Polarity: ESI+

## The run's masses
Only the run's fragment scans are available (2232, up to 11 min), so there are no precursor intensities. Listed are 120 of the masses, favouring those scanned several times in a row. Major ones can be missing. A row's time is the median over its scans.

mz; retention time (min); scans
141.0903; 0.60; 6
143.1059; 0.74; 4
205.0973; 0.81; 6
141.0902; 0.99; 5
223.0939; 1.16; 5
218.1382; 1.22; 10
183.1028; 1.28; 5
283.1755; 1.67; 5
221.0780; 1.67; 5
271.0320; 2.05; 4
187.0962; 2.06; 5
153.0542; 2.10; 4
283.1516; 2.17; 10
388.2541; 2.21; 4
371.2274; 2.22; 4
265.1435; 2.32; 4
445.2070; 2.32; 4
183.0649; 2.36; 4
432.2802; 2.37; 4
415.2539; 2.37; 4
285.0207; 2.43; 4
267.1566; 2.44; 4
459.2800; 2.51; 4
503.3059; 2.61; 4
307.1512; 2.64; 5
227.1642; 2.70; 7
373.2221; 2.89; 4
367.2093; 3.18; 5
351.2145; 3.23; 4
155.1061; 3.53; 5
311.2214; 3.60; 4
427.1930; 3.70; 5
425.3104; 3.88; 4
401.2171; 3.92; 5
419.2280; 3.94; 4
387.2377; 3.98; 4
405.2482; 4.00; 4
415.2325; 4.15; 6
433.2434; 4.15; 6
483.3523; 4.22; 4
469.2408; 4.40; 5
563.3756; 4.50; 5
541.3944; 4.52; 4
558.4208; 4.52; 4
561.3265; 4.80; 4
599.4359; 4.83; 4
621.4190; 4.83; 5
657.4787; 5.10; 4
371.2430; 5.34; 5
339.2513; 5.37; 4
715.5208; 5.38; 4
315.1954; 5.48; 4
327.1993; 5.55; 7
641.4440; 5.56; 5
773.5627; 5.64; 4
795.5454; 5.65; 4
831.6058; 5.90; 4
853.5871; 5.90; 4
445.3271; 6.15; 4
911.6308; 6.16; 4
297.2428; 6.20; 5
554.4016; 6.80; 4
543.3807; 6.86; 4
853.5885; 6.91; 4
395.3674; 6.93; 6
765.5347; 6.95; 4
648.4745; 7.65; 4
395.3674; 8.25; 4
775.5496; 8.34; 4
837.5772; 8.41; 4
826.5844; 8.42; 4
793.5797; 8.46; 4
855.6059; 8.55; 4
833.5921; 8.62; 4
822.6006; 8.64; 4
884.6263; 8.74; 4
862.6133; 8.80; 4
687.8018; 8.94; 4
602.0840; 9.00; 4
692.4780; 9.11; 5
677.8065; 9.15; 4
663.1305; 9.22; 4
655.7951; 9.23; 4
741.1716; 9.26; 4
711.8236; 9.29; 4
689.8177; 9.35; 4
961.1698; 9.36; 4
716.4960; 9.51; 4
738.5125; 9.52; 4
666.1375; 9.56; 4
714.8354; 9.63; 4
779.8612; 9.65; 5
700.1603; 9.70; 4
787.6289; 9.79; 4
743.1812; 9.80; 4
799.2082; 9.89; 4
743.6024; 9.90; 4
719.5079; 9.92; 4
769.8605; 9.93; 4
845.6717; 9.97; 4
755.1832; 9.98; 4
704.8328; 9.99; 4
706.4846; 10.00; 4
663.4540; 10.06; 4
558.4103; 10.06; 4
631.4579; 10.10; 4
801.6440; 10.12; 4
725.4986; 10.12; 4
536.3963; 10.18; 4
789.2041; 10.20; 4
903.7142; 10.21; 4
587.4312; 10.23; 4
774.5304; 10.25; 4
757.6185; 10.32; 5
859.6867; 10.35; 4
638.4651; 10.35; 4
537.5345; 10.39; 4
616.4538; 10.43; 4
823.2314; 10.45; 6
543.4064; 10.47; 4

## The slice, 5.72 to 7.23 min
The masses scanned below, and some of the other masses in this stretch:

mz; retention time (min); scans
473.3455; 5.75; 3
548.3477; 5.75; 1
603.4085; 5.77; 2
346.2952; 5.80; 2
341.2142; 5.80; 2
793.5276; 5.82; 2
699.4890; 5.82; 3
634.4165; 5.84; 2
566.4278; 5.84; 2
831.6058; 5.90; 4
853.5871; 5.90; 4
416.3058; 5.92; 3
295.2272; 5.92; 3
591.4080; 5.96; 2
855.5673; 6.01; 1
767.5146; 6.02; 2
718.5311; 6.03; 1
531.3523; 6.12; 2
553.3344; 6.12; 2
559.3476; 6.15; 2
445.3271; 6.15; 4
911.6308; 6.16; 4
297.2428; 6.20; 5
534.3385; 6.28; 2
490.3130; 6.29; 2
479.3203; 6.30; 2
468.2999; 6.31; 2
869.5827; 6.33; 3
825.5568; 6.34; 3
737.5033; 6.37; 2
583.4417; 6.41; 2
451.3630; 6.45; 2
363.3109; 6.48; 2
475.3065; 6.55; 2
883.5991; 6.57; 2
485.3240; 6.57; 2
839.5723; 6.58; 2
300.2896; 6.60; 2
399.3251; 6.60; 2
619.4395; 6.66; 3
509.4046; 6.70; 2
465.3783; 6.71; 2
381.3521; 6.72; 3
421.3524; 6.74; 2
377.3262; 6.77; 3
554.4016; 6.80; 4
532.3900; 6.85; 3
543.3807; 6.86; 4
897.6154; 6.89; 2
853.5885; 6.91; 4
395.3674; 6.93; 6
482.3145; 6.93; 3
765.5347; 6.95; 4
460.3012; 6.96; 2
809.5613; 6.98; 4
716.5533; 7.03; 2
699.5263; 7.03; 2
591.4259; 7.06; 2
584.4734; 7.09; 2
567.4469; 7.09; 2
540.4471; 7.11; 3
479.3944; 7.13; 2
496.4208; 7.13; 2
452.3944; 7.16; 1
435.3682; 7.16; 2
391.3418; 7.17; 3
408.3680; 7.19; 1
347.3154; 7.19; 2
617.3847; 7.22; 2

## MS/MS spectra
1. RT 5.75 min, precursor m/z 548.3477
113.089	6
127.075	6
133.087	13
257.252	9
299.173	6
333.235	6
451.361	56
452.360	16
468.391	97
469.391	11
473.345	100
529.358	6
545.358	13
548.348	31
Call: Ion formula probably C24H54NO10S+. A better scan would help confirm this.

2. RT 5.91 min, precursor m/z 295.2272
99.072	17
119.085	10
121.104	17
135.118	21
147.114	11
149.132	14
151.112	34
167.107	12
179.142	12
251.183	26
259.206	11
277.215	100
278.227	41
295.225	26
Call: Ion formula C18H31O3+; adduct and structure open.
Assigned peaks:
- 295.225: C18H31O3+ precursor
- 277.215: C18H29O2+ (loss of H2O)
- 259.206: C18H27O+ (loss of 2 H2O)
- 179.142: C12H19O+
- 167.107: C10H15O2+
- 151.112: C10H15O+
- 149.132: C11H17+
- 119.085: C9H11+

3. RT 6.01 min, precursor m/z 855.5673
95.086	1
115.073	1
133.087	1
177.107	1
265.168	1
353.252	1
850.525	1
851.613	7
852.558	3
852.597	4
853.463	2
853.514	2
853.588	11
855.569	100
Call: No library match. No formula scored well. Fragments with one fitting formula: 95.086 C7H11+.

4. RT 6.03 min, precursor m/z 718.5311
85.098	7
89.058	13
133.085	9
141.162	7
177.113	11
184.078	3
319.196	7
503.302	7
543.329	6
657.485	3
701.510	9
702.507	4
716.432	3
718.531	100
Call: Ion formula probably C35H76NO13+. A better scan would help confirm this.

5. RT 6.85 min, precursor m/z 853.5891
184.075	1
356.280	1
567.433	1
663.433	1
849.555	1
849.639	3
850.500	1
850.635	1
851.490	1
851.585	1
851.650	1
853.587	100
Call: Ion formula probably C42H86NaO15+. This ion alone may not settle the call.

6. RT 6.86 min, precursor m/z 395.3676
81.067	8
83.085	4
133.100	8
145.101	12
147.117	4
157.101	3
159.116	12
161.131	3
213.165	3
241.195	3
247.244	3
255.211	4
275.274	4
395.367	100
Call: Ion formula probably C29H47+. Likely class: Steroids and steroid derivatives.
Assigned peaks:
- 395.367: C29H47+ precursor
- 275.274: C20H35+
- 255.211: C19H27+
- 241.195: C18H25+
- 161.131: C12H17+
- 159.116: C12H15+
- 157.101: C12H13+
- 147.117: C11H15+
- 145.101: C11H13+
- 133.100: C10H13+
- 83.085: C6H11+
Possible structures (probability):
- Ikshusterol, CCC(CCC(C)C1CCC2C3C(O)C=C4CC(O)CCC4(C)C3CCC12C)C(C)C as [M+H-2H2O]+: 0.19
- Stigmast-4-ene-3,6-diol, CCC(CCC(C)C1CCC2C3CC(O)C4=CC(O)CCC4(C)C3CCC12C)C(C)C as [M+H-2H2O]+: 0.04
- CCC(CCC(C)C1CCC2C3C=CC4=CC=CCC4(C)C3CCC12C)C(C)C as [M+H]+: 0.04
- something else: 0.73

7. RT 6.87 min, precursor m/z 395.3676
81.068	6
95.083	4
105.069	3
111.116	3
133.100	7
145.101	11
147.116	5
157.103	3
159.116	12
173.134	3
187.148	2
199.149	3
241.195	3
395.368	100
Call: Ion formula C29H47+; adduct and structure open. A better scan would help confirm this.
Assigned peaks:
- 395.368: C29H47+ precursor
- 241.195: C18H25+
- 199.149: C15H19+
- 187.148: C14H19+
- 159.116: C12H15+
- 147.116: C11H15+
- 145.101: C11H13+
- 133.100: C10H13+
- 111.116: C8H15+
- 105.069: C8H9+

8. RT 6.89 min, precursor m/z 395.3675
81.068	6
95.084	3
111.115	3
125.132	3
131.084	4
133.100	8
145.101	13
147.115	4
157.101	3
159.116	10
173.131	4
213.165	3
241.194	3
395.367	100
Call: Ion formula C29H47+; adduct and structure open. A better scan would help confirm this.

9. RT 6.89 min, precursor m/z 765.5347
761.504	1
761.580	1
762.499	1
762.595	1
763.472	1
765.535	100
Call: Ion formula probably C38H78NaO13+. This ion alone may not settle the call.

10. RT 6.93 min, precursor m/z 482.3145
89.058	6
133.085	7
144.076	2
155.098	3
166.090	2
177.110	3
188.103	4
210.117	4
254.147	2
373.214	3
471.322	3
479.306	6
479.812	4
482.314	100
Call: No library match. No formula scored well. Fragments with one fitting formula: 144.076 C5H10N3O2+, 133.085 C6H13O3+. Often a marker: 133.085 (polyethylene glycol unit); isomers are possible.

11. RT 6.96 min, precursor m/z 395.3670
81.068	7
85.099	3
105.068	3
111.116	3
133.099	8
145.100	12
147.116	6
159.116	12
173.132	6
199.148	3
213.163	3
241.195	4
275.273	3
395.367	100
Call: Ion formula probably C29H47+.
Assigned peaks:
- 395.367: C29H47+ precursor
- 275.273: C20H35+
- 241.195: C18H25+
- 213.163: C16H21+
- 199.148: C15H19+
- 173.132: C13H17+
- 159.116: C12H15+
- 147.116: C11H15+
- 145.100: C11H13+
- 111.116: C8H15+
Possible structures (probability):
- Ikshusterol, CCC(CCC(C)C1CCC2C3C(O)C=C4CC(O)CCC4(C)C3CCC12C)C(C)C as [M+H-2H2O]+: 0.19
- Stigmast-4-ene-3,6-diol, CCC(CCC(C)C1CCC2C3CC(O)C4=CC(O)CCC4(C)C3CCC12C)C(C)C as [M+H-2H2O]+: 0.04
- CCC(CCC(C)C1CCC2C3C=CC4=CC=CCC4(C)C3CCC12C)C(C)C as [M+H]+: 0.04
- something else: 0.73

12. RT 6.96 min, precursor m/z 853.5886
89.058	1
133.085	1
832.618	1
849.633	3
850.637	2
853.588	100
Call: Ion formula probably C42H86NaO15+. This ion alone may not settle the call.

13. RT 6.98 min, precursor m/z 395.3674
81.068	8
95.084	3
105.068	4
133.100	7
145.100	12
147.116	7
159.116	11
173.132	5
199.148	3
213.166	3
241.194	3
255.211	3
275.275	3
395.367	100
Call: Ion formula probably C29H47+. Likely class: Steroids and steroid derivatives.
Assigned peaks:
- 395.367: C29H47+ precursor
- 255.211: C19H27+
- 241.194: C18H25+
- 199.148: C15H19+
- 173.132: C13H17+
- 159.116: C12H15+
- 147.116: C11H15+
- 145.100: C11H13+
- 133.100: C10H13+
Possible structures (probability):
- Ikshusterol, CCC(CCC(C)C1CCC2C3C(O)C=C4CC(O)CCC4(C)C3CCC12C)C(C)C as [M+H-2H2O]+: 0.19
- Stigmast-4-ene-3,6-diol, CCC(CCC(C)C1CCC2C3CC(O)C4=CC(O)CCC4(C)C3CCC12C)C(C)C as [M+H-2H2O]+: 0.04
- CCC(CCC(C)C1CCC2C3C=CC4=CC=CCC4(C)C3CCC12C)C(C)C as [M+H]+: 0.04
- something else: 0.73

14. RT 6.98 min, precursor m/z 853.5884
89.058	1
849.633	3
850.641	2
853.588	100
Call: Ion formula probably C42H86NaO15+. This ion alone may not settle the call.

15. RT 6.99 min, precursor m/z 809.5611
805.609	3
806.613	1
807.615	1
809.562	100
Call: Ion formula probably C40H82NaO14+. This ion alone may not settle the call.

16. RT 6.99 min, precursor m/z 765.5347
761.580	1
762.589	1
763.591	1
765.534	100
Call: Ion formula probably C38H78NaO13+. This ion alone may not settle the call.

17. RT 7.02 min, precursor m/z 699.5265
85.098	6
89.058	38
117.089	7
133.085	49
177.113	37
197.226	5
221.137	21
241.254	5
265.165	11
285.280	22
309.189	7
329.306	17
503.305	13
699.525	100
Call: Ion C36H75O12+, likely [M+H]+ of C36H74O12; structure open. A better scan would help confirm this.
Assigned peaks:
- 699.525: C36H75O12+ precursor
- 503.305: C22H47O12+
- 329.306: C20H41O3+
- 309.189: C14H29O7+
- 265.165: C12H25O6+
- 221.137: C10H21O5+
- 197.226: C14H29+
- 177.113: C8H17O4+
- 133.085: C6H13O3+
Possible structures for C36H74O12 [M+H]+ (probability):
- CCCCCCCCCCCCCCOCCOCCOCCOCCOCCOCCOCCOCCOCCOCCOCCO: 0.10
- CCCCCCCCCCCCOCCCCOCCOCCOCCOCCOCCOCCOCCOCCOCCOCCO: 0.03
- something else: 0.87

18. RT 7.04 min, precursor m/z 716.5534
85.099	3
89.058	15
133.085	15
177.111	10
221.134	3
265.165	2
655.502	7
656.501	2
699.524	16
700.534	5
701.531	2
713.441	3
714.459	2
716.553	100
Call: Elutes with scan 17, and together they fit one molecule, C36H74O12, as [M+H]+ there and [M+NH4]+ here. That would make the ion C36H78NO12+.
Assigned peaks:
- 716.553: C36H78NO12+ precursor
- 699.524: C36H75O12+ (loss of NH3)
- 265.165: C12H25O6+
- 177.111: C8H17O4+
- 133.085: C6H13O3+

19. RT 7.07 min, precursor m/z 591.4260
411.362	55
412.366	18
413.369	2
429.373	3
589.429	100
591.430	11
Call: Ion C35H59O7+, likely [M+H]+ of C35H58O7; structure open. Much of the strong signal is not assigned to this ion.

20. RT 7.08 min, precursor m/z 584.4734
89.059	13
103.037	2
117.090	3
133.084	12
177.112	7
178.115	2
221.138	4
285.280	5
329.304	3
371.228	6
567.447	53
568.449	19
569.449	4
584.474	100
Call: Tentatively CCCCCCCCCCCCCCOCCOCCOCCOCCOCCOCCOCCOCCO or a related isomer (C30H62O9, [M+NH4]+). A better scan would help confirm this.
Assigned peaks:
- 584.474: C30H66NO9+ precursor
- 567.447: C30H63O9+ (loss of NH3)
- 371.228: C16H35O9+
- 221.138: C10H21O5+
- 177.112: C8H17O4+
- 89.059: C4H9O2+

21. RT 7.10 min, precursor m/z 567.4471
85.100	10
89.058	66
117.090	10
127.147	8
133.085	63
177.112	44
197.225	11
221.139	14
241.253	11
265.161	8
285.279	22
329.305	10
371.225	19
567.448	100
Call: Elutes with scan 20, and the two masses fit one molecule, C30H62O9, as [M+NH4]+ there and [M+H]+ here. That would make the ion C30H63O9+.
Assigned peaks:
- 567.448: C30H63O9+ precursor
- 371.225: C16H35O9+
- 329.305: C20H41O3+
- 285.279: C18H37O2+
- 241.253: C16H33O+
- 221.139: C10H21O5+
- 197.225: C14H29+
- 177.112: C8H17O4+
- 133.085: C6H13O3+
- 117.090: C6H13O2+
- 85.100: C6H13+
Possible structures for C30H62O9 [M+H]+ (probability):
- CCCCCCCCCCCCCCOCCOCCOCCOCCOCCOCCOCCOCCO: 0.49
- something else: 0.51

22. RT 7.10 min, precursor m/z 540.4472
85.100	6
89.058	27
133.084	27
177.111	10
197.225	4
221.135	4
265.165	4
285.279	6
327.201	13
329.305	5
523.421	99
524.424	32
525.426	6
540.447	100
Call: Ion formula probably C28H62NO8+. A better scan would help confirm this.
Assigned peaks:
- 540.447: C28H62NO8+ precursor
- 523.421: C28H59O8+ (loss of NH3)
- 327.201: C14H31O8+
- 285.279: C18H37O2+
Possible structures for C28H58O8 [M+NH4]+ (probability):
- CCCCCCCCCCCCCCOCCOCCOCCOCCOCCOCCOCCO: 0.24
- something else: 0.76

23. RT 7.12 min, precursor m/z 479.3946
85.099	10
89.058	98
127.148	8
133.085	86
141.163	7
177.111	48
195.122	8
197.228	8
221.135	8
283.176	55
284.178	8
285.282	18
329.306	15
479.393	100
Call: Ion formula probably C26H55O7+. A better scan would help confirm this.

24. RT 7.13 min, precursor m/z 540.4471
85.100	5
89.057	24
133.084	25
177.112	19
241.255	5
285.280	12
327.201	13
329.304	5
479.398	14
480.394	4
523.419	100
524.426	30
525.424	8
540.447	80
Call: Ion formula probably C28H62NO8+. A better scan would help confirm this.
Assigned peaks:
- 540.447: C28H62NO8+ precursor
- 523.419: C28H59O8+ (loss of NH3)
- 327.201: C14H31O8+
- 85.100: C6H13+
Possible structures for C28H58O8 [M+NH4]+ (probability):
- CCCCCCCCCCCCCCOCCOCCOCCOCCOCCOCCOCCO: 0.24
- something else: 0.76

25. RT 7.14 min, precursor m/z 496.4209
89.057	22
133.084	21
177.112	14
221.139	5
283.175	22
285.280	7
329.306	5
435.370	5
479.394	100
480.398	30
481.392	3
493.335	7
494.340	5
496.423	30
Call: Ion formula probably C26H58NO7+. A better scan would help confirm this.
Assigned peaks:
- 496.423: C26H58NO7+ precursor
- 479.394: C26H55O7+ (loss of NH3)
- 283.175: C12H27O7+
Possible structures for C26H54O7 [M+NH4]+ (probability):
- 3,6,9,12,15,18-Hexaoxadotriacontan-1-ol, CCCCCCCCCCCCCCOCCOCCOCCOCCOCCOCCO: 0.24
- something else: 0.76

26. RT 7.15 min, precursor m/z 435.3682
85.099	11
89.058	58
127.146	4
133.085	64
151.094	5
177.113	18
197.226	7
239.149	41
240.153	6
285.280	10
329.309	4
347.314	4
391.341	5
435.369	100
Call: Ion C24H51O6+, likely [M+H]+ of C24H50O6; structure open. A better scan would help confirm this.
Assigned peaks:
- 435.369: C24H51O6+ precursor
- 391.341: C22H47O5+ (loss of C2H4O)
- 347.314: C20H43O4+ (loss of C4H8O2)
- 239.149: C10H23O6+
- 197.226: C14H29+
Possible structures for C24H50O6 [M+H]+ (probability):
- CCCCCCCCCCCCCCOCCOCCOCCOCCOCCO: 0.31
- CCCCCCCCOCCOCCOCCOCCOCCOCCCCCC: 0.14
- something else: 0.55

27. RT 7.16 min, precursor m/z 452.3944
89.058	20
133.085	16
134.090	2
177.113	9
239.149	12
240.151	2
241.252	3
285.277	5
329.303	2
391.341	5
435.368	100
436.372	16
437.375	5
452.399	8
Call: Elutes with scan 26, and together they fit one molecule, C24H50O6, as [M+H]+ there and [M+NH4]+ here. Tentatively CCCCCCCCCCCCCCOCCOCCOCCOCCOCCO or a related isomer (C24H50O6, [M+NH4]+). Likely class: Organooxygen compounds.
Assigned peaks:
- 435.368: C24H51O6+ (loss of NH3)
- 391.341: C22H47O5+ (loss of C2H7NO)
- 239.149: C10H23O6+

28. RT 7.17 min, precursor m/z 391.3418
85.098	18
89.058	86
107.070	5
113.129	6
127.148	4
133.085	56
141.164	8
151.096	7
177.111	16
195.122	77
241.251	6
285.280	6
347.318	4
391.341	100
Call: Ion C22H47O5+, likely [M+H]+ of C22H46O5; structure open. A better scan would help confirm this.
Assigned peaks:
- 391.341: C22H47O5+ precursor
- 241.251: C16H33O+
- 195.122: C8H19O5+
- 151.096: C6H15O4+
- 141.164: C10H21+
- 127.148: C9H19+
- 107.070: C4H11O3+
Possible structures for C22H46O5 [M+H]+ (probability):
- 2-[2-[2-(2-tetradecoxyethoxy)ethoxy]ethoxy]ethanol, CCCCCCCCCCCCCCOCCOCCOCCOCCO: 0.27
- 2-[2-[2-(2-tetradecan-6-yloxyethoxy)ethoxy]ethoxy]ethanol, CCCCCCCCC(CCCCC)OCCOCCOCCOCCO: 0.05
- 1-[2-[2-[2-(2-hexoxyethoxy)ethoxy]ethoxy]ethoxy]octane, CCCCCCCCOCCOCCOCCOCCOCCCCCC: 0.05
- 1-[2-[2-[2-(2-heptoxyethoxy)ethoxy]ethoxy]ethoxy]heptane, CCCCCCCOCCOCCOCCOCCOCCCCCCC: 0.04
- 2-[2-[2-(2-tetradecan-4-yloxyethoxy)ethoxy]ethoxy]ethanol, CCCCCCCCCCC(CCC)OCCOCCOCCOCCO: 0.03
- something else: 0.56

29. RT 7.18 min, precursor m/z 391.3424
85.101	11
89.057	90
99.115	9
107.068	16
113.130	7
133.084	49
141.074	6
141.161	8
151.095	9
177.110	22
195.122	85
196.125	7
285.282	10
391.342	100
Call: Ion formula probably C22H47O5+. A better scan would help confirm this.

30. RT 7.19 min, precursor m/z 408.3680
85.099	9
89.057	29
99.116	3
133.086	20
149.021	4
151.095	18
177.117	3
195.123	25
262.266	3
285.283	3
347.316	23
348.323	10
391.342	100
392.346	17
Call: Appears at about the same time as scan 28, and together they fit one molecule, C22H46O5, as [M+H]+ there and [M+NH4]+ here. Tentatively 2-[2-[2-(2-tetradecoxyethoxy)ethoxy]ethoxy]ethanol, CCCCCCCCCCCCCCOCCOCCOCCOCCO or a related isomer (C22H46O5, [M+NH4]+).
Assigned peaks:
- 391.342: C22H47O5+ (loss of NH3)
- 347.316: C20H43O4+ (loss of C2H7NO)
- 195.123: C8H19O5+
- 151.095: C6H15O4+

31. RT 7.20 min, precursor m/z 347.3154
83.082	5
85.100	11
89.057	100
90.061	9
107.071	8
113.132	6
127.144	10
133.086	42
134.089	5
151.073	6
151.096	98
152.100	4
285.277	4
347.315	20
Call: Ion C20H43O4+, likely [M+H]+ of C20H42O4; structure open. A better scan would help confirm this.
Assigned peaks:
- 347.315: C20H43O4+ precursor
- 151.096: C6H15O4+
- 113.132: C8H17+
Possible structures for C20H42O4 [M+H]+ (probability):
- 2-[2-(2-tetradecoxyethoxy)ethoxy]ethanol, CCCCCCCCCCCCCCOCCOCCOCCO: 0.35
- 1-[2-[2-(2-hexoxyethoxy)ethoxy]ethoxy]octane, CCCCCCCCOCCOCCOCCOCCCCCC: 0.03
- something else: 0.62

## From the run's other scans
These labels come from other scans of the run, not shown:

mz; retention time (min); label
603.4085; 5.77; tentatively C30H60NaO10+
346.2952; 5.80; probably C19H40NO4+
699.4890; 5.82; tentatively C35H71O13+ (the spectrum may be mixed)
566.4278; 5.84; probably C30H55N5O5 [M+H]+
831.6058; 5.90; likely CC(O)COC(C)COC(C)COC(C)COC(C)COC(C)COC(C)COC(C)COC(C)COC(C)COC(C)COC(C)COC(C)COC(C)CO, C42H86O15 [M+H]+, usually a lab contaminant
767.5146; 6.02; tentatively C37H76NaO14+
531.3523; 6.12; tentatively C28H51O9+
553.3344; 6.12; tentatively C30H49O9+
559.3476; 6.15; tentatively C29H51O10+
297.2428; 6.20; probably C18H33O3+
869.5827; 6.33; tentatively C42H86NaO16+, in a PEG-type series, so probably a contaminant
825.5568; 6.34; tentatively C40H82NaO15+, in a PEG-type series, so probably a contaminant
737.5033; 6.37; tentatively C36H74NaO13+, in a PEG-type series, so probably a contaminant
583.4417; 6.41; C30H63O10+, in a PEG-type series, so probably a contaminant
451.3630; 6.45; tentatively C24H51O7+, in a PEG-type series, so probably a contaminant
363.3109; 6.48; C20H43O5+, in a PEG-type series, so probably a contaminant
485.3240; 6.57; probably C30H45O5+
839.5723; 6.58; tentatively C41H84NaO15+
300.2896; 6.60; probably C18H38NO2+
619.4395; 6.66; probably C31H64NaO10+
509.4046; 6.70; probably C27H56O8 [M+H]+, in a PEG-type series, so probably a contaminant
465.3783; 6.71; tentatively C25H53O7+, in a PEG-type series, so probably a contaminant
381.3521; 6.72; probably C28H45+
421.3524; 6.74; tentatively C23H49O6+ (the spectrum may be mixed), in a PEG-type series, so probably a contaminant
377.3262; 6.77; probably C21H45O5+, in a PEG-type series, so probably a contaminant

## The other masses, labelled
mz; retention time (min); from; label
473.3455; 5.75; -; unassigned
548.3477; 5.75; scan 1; tentatively C24H54NO10S+
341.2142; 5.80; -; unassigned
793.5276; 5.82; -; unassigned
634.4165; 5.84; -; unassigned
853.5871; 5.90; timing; probably [M+Na]+ of the molecule that gives 831.6058 (C42H86O15), usually a lab contaminant
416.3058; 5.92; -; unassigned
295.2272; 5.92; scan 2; C18H31O3+
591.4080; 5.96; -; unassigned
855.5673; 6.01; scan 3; unassigned
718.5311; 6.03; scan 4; tentatively C35H76NO13+
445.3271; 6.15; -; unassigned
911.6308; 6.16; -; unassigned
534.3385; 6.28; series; likely a PEG-type polymer or detergent, in a series with steps of C2H4O
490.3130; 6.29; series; likely a PEG-type polymer or detergent, in a series with steps of C2H4O
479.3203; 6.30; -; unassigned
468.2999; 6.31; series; likely a PEG-type polymer or detergent, in a series with steps of C2H4O
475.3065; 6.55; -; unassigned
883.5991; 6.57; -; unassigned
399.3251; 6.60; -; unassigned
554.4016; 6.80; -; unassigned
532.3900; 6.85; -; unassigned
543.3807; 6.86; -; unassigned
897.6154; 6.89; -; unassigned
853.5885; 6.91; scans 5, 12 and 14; tentatively C42H86NaO15+
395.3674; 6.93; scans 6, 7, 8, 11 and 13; tentatively C29H47+
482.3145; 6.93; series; likely a PEG-type polymer or detergent, in a series with steps of C2H4O
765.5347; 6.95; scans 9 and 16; tentatively C38H78NaO13+
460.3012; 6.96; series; likely a PEG-type polymer or detergent, in a series with steps of C2H4O
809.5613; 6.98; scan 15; tentatively C40H82NaO14+
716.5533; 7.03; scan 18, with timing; probably [M+NH4]+ of the molecule that gives 699.5263 (C36H74O12), in a PEG-type series, so probably a contaminant
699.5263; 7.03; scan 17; probably C36H74O12 [M+H]+, in a PEG-type series, so probably a contaminant
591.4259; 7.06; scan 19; probably C35H58O7 [M+H]+ (the spectrum may be mixed)
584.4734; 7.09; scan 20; tentatively CCCCCCCCCCCCCCOCCOCCOCCOCCOCCOCCOCCOCCO or an isomer, C30H62O9 [M+NH4]+, usually a lab contaminant
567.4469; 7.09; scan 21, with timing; probably [M+H]+ of the molecule that gives 584.4734 (tentatively CCCCCCCCCCCCCCOCCOCCOCCOCCOCCOCCOCCOCCO or an isomer), usually a lab contaminant
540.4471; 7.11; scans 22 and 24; tentatively C28H62NO8+, in a PEG-type series, so probably a contaminant
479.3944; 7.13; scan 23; tentatively C26H55O7+, in a PEG-type series, so probably a contaminant
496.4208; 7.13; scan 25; tentatively C26H58NO7+, in a PEG-type series, so probably a contaminant
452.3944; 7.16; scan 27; tentatively CCCCCCCCCCCCCCOCCOCCOCCOCCOCCO or an isomer, C24H50O6 [M+NH4]+, usually a lab contaminant
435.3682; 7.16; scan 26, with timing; probably [M+H]+ of the molecule that gives 452.3944 (tentatively CCCCCCCCCCCCCCOCCOCCOCCOCCOCCO or an isomer), usually a lab contaminant
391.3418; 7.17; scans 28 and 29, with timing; probably [M+H]+ of the molecule that gives 408.3680 (C22H46O5), usually a lab contaminant
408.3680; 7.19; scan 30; tentatively 2-[2-[2-(2-tetradecoxyethoxy)ethoxy]ethoxy]ethanol or an isomer, C22H46O5 [M+NH4]+, usually a lab contaminant
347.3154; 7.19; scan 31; probably C20H42O4 [M+H]+, in a PEG-type series, so probably a contaminant
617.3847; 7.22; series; likely a PEG-type polymer or detergent, in a series with steps of C2H4O

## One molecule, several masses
- At 5.90 min, 2 masses probably come from one molecule, likely CC(O)COC(C)COC(C)COC(C)COC(C)COC(C)COC(C)COC(C)COC(C)COC(C)COC(C)COC(C)COC(C)COC(C)CO (C42H86O15), usually a lab contaminant: 831.6058 [M+H]+ and 853.5871 [M+Na]+.
- At 7.03 min, 2 masses probably come from one molecule, C36H74O12, in a PEG-type series, so probably a contaminant: 699.5263 [M+H]+ and 716.5533 [M+NH4]+.
- At 7.09 min, 2 masses probably come from one molecule, tentatively CCCCCCCCCCCCCCOCCOCCOCCOCCOCCOCCOCCOCCO or an isomer (C30H62O9), usually a lab contaminant: 584.4734 [M+NH4]+ and 567.4469 [M+H]+.
- At 7.16 min, 2 masses probably come from one molecule, tentatively CCCCCCCCCCCCCCOCCOCCOCCOCCOCCO or an isomer (C24H50O6), usually a lab contaminant: 452.3944 [M+NH4]+ and 435.3682 [M+H]+.
- At 7.19 min, 2 masses probably come from one molecule, tentatively 2-[2-[2-(2-tetradecoxyethoxy)ethoxy]ethoxy]ethanol or an isomer (C22H46O5), usually a lab contaminant: 408.3680 [M+NH4]+ and 391.3418 [M+H]+.